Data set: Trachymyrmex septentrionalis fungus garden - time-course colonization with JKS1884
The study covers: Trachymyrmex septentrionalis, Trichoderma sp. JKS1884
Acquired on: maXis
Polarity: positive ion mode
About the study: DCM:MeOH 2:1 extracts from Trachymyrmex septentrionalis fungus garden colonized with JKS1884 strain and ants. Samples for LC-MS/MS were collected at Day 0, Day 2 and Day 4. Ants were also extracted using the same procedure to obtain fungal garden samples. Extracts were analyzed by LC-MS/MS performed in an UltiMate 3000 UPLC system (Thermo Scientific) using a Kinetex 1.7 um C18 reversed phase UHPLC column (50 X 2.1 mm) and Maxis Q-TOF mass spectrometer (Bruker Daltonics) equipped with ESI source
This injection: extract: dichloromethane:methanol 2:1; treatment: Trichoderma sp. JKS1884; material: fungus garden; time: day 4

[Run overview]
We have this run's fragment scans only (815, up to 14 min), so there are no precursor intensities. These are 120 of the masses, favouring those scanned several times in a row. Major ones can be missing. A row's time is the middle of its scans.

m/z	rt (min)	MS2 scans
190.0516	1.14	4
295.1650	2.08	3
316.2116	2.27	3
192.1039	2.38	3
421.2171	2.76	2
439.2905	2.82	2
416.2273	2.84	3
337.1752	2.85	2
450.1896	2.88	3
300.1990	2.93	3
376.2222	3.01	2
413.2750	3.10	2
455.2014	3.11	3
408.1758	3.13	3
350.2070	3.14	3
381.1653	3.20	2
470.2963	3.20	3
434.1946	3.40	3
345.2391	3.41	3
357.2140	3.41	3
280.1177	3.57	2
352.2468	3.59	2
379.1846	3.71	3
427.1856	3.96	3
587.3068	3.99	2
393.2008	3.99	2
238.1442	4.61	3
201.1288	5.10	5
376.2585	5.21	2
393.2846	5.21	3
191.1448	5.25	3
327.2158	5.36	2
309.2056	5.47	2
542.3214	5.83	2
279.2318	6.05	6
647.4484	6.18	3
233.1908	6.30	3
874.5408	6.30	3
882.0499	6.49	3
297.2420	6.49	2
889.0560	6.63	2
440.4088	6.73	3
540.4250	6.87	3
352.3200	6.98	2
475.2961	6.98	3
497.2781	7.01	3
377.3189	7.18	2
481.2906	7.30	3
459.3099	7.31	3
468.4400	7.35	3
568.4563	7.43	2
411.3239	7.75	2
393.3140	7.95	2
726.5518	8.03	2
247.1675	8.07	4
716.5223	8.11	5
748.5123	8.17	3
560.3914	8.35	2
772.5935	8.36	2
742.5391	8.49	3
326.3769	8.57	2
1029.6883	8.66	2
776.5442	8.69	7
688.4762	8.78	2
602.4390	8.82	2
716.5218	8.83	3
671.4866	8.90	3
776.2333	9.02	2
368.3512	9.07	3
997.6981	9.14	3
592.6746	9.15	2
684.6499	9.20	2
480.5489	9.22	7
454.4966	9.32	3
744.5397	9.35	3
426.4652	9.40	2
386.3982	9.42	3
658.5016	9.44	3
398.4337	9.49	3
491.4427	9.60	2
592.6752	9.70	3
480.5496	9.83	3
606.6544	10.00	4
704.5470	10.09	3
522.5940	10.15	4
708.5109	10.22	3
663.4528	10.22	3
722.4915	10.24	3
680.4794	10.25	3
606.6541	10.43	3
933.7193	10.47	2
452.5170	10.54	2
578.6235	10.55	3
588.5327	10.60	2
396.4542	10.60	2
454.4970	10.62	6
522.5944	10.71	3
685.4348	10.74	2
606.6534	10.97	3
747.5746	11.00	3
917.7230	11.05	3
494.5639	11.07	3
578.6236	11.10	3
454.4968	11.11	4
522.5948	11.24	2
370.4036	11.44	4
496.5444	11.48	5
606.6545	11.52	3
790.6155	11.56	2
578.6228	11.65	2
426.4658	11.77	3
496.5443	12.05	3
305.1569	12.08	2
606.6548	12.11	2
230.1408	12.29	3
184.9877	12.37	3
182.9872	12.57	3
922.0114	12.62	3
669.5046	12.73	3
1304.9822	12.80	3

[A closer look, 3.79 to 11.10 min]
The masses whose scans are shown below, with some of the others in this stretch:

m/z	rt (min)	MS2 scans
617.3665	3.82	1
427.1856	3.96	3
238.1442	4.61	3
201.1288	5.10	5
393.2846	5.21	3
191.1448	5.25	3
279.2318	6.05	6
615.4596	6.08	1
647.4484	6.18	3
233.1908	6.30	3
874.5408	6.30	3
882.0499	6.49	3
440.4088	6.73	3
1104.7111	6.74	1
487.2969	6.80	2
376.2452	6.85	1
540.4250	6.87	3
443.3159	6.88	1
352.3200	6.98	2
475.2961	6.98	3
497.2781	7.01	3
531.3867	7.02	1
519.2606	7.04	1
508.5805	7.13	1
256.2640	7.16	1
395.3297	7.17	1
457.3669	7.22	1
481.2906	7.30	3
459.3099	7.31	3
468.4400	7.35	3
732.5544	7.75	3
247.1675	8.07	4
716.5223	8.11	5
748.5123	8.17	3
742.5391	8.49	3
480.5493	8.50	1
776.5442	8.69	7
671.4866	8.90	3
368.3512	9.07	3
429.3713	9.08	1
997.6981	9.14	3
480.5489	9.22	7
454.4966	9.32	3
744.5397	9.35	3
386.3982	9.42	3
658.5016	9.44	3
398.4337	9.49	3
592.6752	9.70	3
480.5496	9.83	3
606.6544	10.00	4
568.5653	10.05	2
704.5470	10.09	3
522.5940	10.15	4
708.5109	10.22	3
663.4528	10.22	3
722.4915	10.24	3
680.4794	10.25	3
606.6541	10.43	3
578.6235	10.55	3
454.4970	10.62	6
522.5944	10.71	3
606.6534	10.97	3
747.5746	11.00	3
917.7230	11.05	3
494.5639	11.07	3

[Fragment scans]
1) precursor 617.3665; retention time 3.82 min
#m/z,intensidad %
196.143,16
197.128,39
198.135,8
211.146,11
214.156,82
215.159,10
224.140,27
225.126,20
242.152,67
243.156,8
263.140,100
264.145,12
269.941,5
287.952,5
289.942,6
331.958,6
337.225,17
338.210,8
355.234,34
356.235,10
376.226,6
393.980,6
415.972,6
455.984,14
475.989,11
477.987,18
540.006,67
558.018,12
Ion C31H49N6O7+, likely [M+H]+ of C31H48N6O7; structure open. Likely class: Polypeptides.

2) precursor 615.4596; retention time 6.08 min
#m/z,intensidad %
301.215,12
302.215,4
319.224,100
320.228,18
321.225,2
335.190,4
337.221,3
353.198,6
Composition C36H64NaO6+; not identified further. Likely class: Fatty Acyls.

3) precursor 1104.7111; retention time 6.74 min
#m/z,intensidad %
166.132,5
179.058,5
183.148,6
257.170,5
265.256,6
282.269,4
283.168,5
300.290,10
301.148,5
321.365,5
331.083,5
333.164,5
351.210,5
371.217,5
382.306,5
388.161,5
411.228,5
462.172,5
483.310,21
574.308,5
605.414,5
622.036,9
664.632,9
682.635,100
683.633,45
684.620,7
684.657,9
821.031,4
Ion formula probably C54H107NO19P+.
Chance of each structure for C54H106NO19P [M+H]+: MIPC-D (C24), CCCCCCCCCCCCCCCCCCCCCC(O)C(O)C(=O)NC(COP(=O)(O)OC1C(O)C(O)C(O)C(O)C1OC1OC(CO)C(O)C(O)C1O)C(O)C(O)CCCCCCCCCCCCCC, p=0.21; something else, p=0.79

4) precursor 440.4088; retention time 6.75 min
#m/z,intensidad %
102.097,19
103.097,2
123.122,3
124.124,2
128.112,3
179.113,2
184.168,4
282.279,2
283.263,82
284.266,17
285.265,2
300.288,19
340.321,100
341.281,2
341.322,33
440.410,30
Ion formula probably C27H54NO3+. This scan alone may not settle the call.

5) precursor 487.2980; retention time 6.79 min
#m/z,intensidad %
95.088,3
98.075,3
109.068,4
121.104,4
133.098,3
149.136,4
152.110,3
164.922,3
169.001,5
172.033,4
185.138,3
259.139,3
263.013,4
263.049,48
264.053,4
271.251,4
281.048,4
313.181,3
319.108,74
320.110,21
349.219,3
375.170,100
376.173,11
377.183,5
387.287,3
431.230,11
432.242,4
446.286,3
Ion formula probably C29H44O4P+. This scan alone may not settle the call.

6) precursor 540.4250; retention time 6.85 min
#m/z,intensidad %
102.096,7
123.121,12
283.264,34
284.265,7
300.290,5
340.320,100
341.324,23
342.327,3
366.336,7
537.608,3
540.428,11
Ion C31H58NO6+, likely [M+H]+ of C31H57NO6; structure open.
Chance of each structure for C31H57NO6 [M+H]+: CCCCCCCCCCCCCCCC(=O)OCCN1C(C)(C)CC(OC(=O)CCC(=O)O)CC1(C)C (in silico), p=0.23; something else, p=0.77

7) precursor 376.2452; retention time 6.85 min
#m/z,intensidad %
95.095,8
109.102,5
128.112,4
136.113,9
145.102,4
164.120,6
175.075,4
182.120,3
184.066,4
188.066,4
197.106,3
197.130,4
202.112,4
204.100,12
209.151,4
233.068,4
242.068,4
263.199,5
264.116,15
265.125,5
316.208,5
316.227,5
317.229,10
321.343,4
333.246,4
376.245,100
Ion formula probably C20H35NNaO4+. This scan alone may not settle the call.

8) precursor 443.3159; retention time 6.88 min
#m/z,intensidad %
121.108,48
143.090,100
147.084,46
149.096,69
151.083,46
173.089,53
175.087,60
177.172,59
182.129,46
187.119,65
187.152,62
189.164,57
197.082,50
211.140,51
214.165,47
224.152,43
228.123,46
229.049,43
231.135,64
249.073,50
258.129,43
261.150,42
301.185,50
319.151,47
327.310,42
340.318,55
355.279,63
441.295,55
Ion formula probably C28H43O4+. This scan alone may not settle the call.

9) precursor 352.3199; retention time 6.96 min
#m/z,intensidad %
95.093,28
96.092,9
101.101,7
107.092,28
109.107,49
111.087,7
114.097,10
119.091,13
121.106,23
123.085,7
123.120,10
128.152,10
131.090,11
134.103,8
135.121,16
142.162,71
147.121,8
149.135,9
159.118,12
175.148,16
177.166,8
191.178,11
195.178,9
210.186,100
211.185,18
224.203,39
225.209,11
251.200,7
Composition C22H42NO2+; not identified further. This scan alone may not settle the call. Some main peaks are unassigned, so the spectrum may be mixed.

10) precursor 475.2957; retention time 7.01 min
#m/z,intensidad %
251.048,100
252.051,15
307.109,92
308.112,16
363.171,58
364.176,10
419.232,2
Ion C28H44O4P+, likely [M+H]+ of C28H43O4P; structure open. Likely class: Organic phosphoric acids and derivatives.

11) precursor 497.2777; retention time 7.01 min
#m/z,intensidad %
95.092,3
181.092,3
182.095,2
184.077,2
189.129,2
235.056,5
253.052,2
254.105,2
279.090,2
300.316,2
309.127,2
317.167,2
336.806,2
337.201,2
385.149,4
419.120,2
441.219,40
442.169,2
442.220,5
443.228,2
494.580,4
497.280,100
Appears at about the same time as scan 10, and the two masses fit one molecule, C28H43O4P, as [M+H]+ there and [M+Na]+ here. Going by this scan only: Ion formula probably C24H41N4O5S+. This scan alone may not settle the call.
Chance of each structure for C24H40N4O5S [M+H]+: Cc1c(C)c(S(=O)(=O)NC(N)=NCCCC(N)C(=O)OC(C)(C)C)c(C)c2c1OC(C)(C)CC2, p=0.24; Cc1c(C)c(S(=O)(=O)NC(N)=NCCCCNC(=O)OC(C)(C)C)c(C)c2c1OC(C)(C)CC2, p=0.15; something else, p=0.61

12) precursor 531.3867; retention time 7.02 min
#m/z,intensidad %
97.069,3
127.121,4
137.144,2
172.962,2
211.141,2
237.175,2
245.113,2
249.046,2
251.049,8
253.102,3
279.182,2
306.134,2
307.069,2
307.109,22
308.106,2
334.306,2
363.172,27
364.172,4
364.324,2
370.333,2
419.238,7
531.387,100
Composition C27H56NaO8+; not identified further. Another ion of the same compound would help confirm this.

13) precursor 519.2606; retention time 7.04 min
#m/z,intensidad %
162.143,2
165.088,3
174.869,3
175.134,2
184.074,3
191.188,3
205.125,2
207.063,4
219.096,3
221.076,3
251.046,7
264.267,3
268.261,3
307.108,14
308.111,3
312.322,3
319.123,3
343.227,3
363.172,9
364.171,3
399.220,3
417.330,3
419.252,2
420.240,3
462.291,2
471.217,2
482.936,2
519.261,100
Appears at about the same time as scan 10, and the two masses fit one molecule, C28H43O4P, as [M+H]+ there and [M+2Na-H]+ here. Going by this scan only: Ion formula probably C24H40N4NaO5S+. Another ion of the same compound would help confirm this.

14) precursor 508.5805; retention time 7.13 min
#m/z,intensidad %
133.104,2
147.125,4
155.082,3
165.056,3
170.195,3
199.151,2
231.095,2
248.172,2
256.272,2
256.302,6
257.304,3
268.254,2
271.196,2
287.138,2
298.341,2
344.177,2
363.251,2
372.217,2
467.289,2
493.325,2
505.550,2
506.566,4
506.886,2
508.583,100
Ion formula probably C35H74N+.

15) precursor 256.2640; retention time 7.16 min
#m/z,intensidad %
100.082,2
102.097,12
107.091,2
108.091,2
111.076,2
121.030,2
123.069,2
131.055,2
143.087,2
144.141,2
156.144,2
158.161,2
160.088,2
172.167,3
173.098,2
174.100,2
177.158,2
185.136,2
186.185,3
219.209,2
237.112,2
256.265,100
Ion formula probably C16H34NO+. This scan alone may not settle the call.

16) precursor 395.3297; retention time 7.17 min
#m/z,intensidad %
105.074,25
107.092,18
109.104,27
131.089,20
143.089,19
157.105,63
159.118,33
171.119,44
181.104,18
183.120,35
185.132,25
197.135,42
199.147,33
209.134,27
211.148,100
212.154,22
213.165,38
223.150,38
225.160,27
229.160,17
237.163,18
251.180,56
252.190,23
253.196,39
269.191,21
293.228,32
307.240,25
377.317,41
Composition C28H43O+; not identified further.

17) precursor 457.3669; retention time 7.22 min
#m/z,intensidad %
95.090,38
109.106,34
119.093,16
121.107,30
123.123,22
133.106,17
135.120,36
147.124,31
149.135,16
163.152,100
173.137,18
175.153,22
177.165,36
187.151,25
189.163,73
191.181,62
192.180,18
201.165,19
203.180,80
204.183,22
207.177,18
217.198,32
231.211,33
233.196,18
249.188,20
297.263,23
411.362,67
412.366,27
Composition C30H49O3+; not identified further. This scan alone may not settle the call. Some main peaks are unassigned, so the spectrum may be mixed.

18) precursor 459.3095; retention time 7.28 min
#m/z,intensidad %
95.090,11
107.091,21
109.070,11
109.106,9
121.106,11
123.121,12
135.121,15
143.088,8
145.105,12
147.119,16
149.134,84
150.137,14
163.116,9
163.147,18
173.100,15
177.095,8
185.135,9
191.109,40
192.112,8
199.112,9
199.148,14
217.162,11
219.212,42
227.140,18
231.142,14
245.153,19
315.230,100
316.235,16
Composition C28H43O5+; not identified further. This scan alone may not settle the call.

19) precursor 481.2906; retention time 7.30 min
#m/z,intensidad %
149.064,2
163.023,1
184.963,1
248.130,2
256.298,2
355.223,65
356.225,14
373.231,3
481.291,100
Ion formula probably C28H42NaO5+. This scan alone may not settle the call.

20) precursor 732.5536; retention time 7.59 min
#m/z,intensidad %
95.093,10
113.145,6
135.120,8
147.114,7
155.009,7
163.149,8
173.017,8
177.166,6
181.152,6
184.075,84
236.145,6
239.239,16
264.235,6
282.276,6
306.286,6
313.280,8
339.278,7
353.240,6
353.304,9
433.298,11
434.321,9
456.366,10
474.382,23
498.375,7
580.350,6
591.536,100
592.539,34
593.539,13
Composition C40H79NO8P+; not identified further. Likely class: Glycerophospholipids.

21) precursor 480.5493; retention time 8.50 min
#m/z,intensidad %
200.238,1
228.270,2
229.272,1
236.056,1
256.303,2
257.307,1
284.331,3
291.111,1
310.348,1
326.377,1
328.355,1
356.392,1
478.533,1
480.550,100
Composition C33H70N+; not identified further. Likely class: Organonitrogen compounds.

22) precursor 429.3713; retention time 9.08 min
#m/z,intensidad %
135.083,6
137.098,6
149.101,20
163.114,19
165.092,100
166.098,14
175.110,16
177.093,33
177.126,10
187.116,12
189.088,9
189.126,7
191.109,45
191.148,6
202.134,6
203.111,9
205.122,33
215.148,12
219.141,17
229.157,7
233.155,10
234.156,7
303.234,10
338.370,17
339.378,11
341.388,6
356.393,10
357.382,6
Composition C29H49O2+; not identified further.

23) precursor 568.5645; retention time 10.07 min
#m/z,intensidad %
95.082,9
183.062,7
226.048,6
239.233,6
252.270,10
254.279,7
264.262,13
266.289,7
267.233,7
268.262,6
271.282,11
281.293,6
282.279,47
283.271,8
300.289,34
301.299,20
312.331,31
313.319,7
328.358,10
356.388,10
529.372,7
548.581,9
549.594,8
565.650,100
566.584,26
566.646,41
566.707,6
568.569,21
Ion formula probably C36H74NO3+. Some main peaks are unassigned, so the spectrum may be mixed.

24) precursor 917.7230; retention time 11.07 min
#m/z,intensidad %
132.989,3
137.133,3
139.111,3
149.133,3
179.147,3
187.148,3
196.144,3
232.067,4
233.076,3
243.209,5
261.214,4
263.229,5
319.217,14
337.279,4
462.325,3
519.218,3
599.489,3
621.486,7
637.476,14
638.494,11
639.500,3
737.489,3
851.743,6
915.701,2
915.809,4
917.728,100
Fragments with one fitting formula: 149.133 C11H17+, 137.133 C10H17+.

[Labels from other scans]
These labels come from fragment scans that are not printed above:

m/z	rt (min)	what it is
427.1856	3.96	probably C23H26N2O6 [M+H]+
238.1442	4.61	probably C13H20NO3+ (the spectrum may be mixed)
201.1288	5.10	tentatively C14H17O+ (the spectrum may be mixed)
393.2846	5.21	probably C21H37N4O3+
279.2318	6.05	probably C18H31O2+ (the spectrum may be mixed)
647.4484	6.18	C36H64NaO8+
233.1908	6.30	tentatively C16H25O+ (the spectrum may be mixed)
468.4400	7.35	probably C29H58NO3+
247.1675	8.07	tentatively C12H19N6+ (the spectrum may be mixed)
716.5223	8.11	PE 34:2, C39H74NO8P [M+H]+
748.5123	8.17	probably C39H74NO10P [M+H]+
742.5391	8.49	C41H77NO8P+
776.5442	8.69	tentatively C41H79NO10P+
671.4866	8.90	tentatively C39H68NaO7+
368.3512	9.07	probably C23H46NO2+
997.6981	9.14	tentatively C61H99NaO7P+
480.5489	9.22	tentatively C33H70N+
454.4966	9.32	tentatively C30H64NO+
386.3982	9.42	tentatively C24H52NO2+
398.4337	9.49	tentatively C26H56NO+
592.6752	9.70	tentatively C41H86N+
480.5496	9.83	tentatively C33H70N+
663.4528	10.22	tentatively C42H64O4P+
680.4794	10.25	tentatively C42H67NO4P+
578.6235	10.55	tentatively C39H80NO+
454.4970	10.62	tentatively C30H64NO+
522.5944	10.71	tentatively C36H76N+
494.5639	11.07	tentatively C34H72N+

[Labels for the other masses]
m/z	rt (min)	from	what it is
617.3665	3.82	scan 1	probably C31H48N6O7 [M+H]+
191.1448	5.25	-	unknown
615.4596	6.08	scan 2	C36H64NaO6+
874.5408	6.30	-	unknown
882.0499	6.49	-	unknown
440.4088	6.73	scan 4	tentatively C27H54NO3+
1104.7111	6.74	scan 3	tentatively C54H107NO19P+
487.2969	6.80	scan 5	tentatively C29H44O4P+
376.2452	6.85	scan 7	tentatively C20H35NNaO4+
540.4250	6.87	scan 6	probably C31H57NO6 [M+H]+
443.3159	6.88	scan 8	tentatively C28H43O4+
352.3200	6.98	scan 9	probably C22H42NO2+ (the spectrum may be mixed)
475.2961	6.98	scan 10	probably C28H43O4P [M+H]+
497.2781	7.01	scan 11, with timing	tentatively C24H41N4O5S+, though it may just be [M+Na]+ of the molecule that gives 475.2961 (C28H43O4P)
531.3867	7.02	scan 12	probably C27H56NaO8+
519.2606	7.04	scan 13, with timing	tentatively C24H40N4NaO5S+, though it may just be [M+2Na-H]+ of the molecule that gives 475.2961 (C28H43O4P)
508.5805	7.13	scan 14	tentatively C35H74N+
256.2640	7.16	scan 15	tentatively C16H34NO+
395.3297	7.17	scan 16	probably C28H43O+
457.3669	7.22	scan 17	probably C30H49O3+ (the spectrum may be mixed)
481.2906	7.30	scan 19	tentatively C28H42NaO5+
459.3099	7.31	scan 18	probably C28H43O5+
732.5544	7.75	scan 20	C40H79NO8P+
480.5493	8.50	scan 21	C33H70N+
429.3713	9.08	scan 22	C29H49O2+
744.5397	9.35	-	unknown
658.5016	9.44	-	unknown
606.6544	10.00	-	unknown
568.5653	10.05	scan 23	tentatively C36H74NO3+ (the spectrum may be mixed)
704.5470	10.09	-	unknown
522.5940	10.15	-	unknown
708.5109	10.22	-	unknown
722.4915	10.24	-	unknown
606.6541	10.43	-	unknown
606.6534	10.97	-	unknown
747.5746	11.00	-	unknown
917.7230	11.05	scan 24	unknown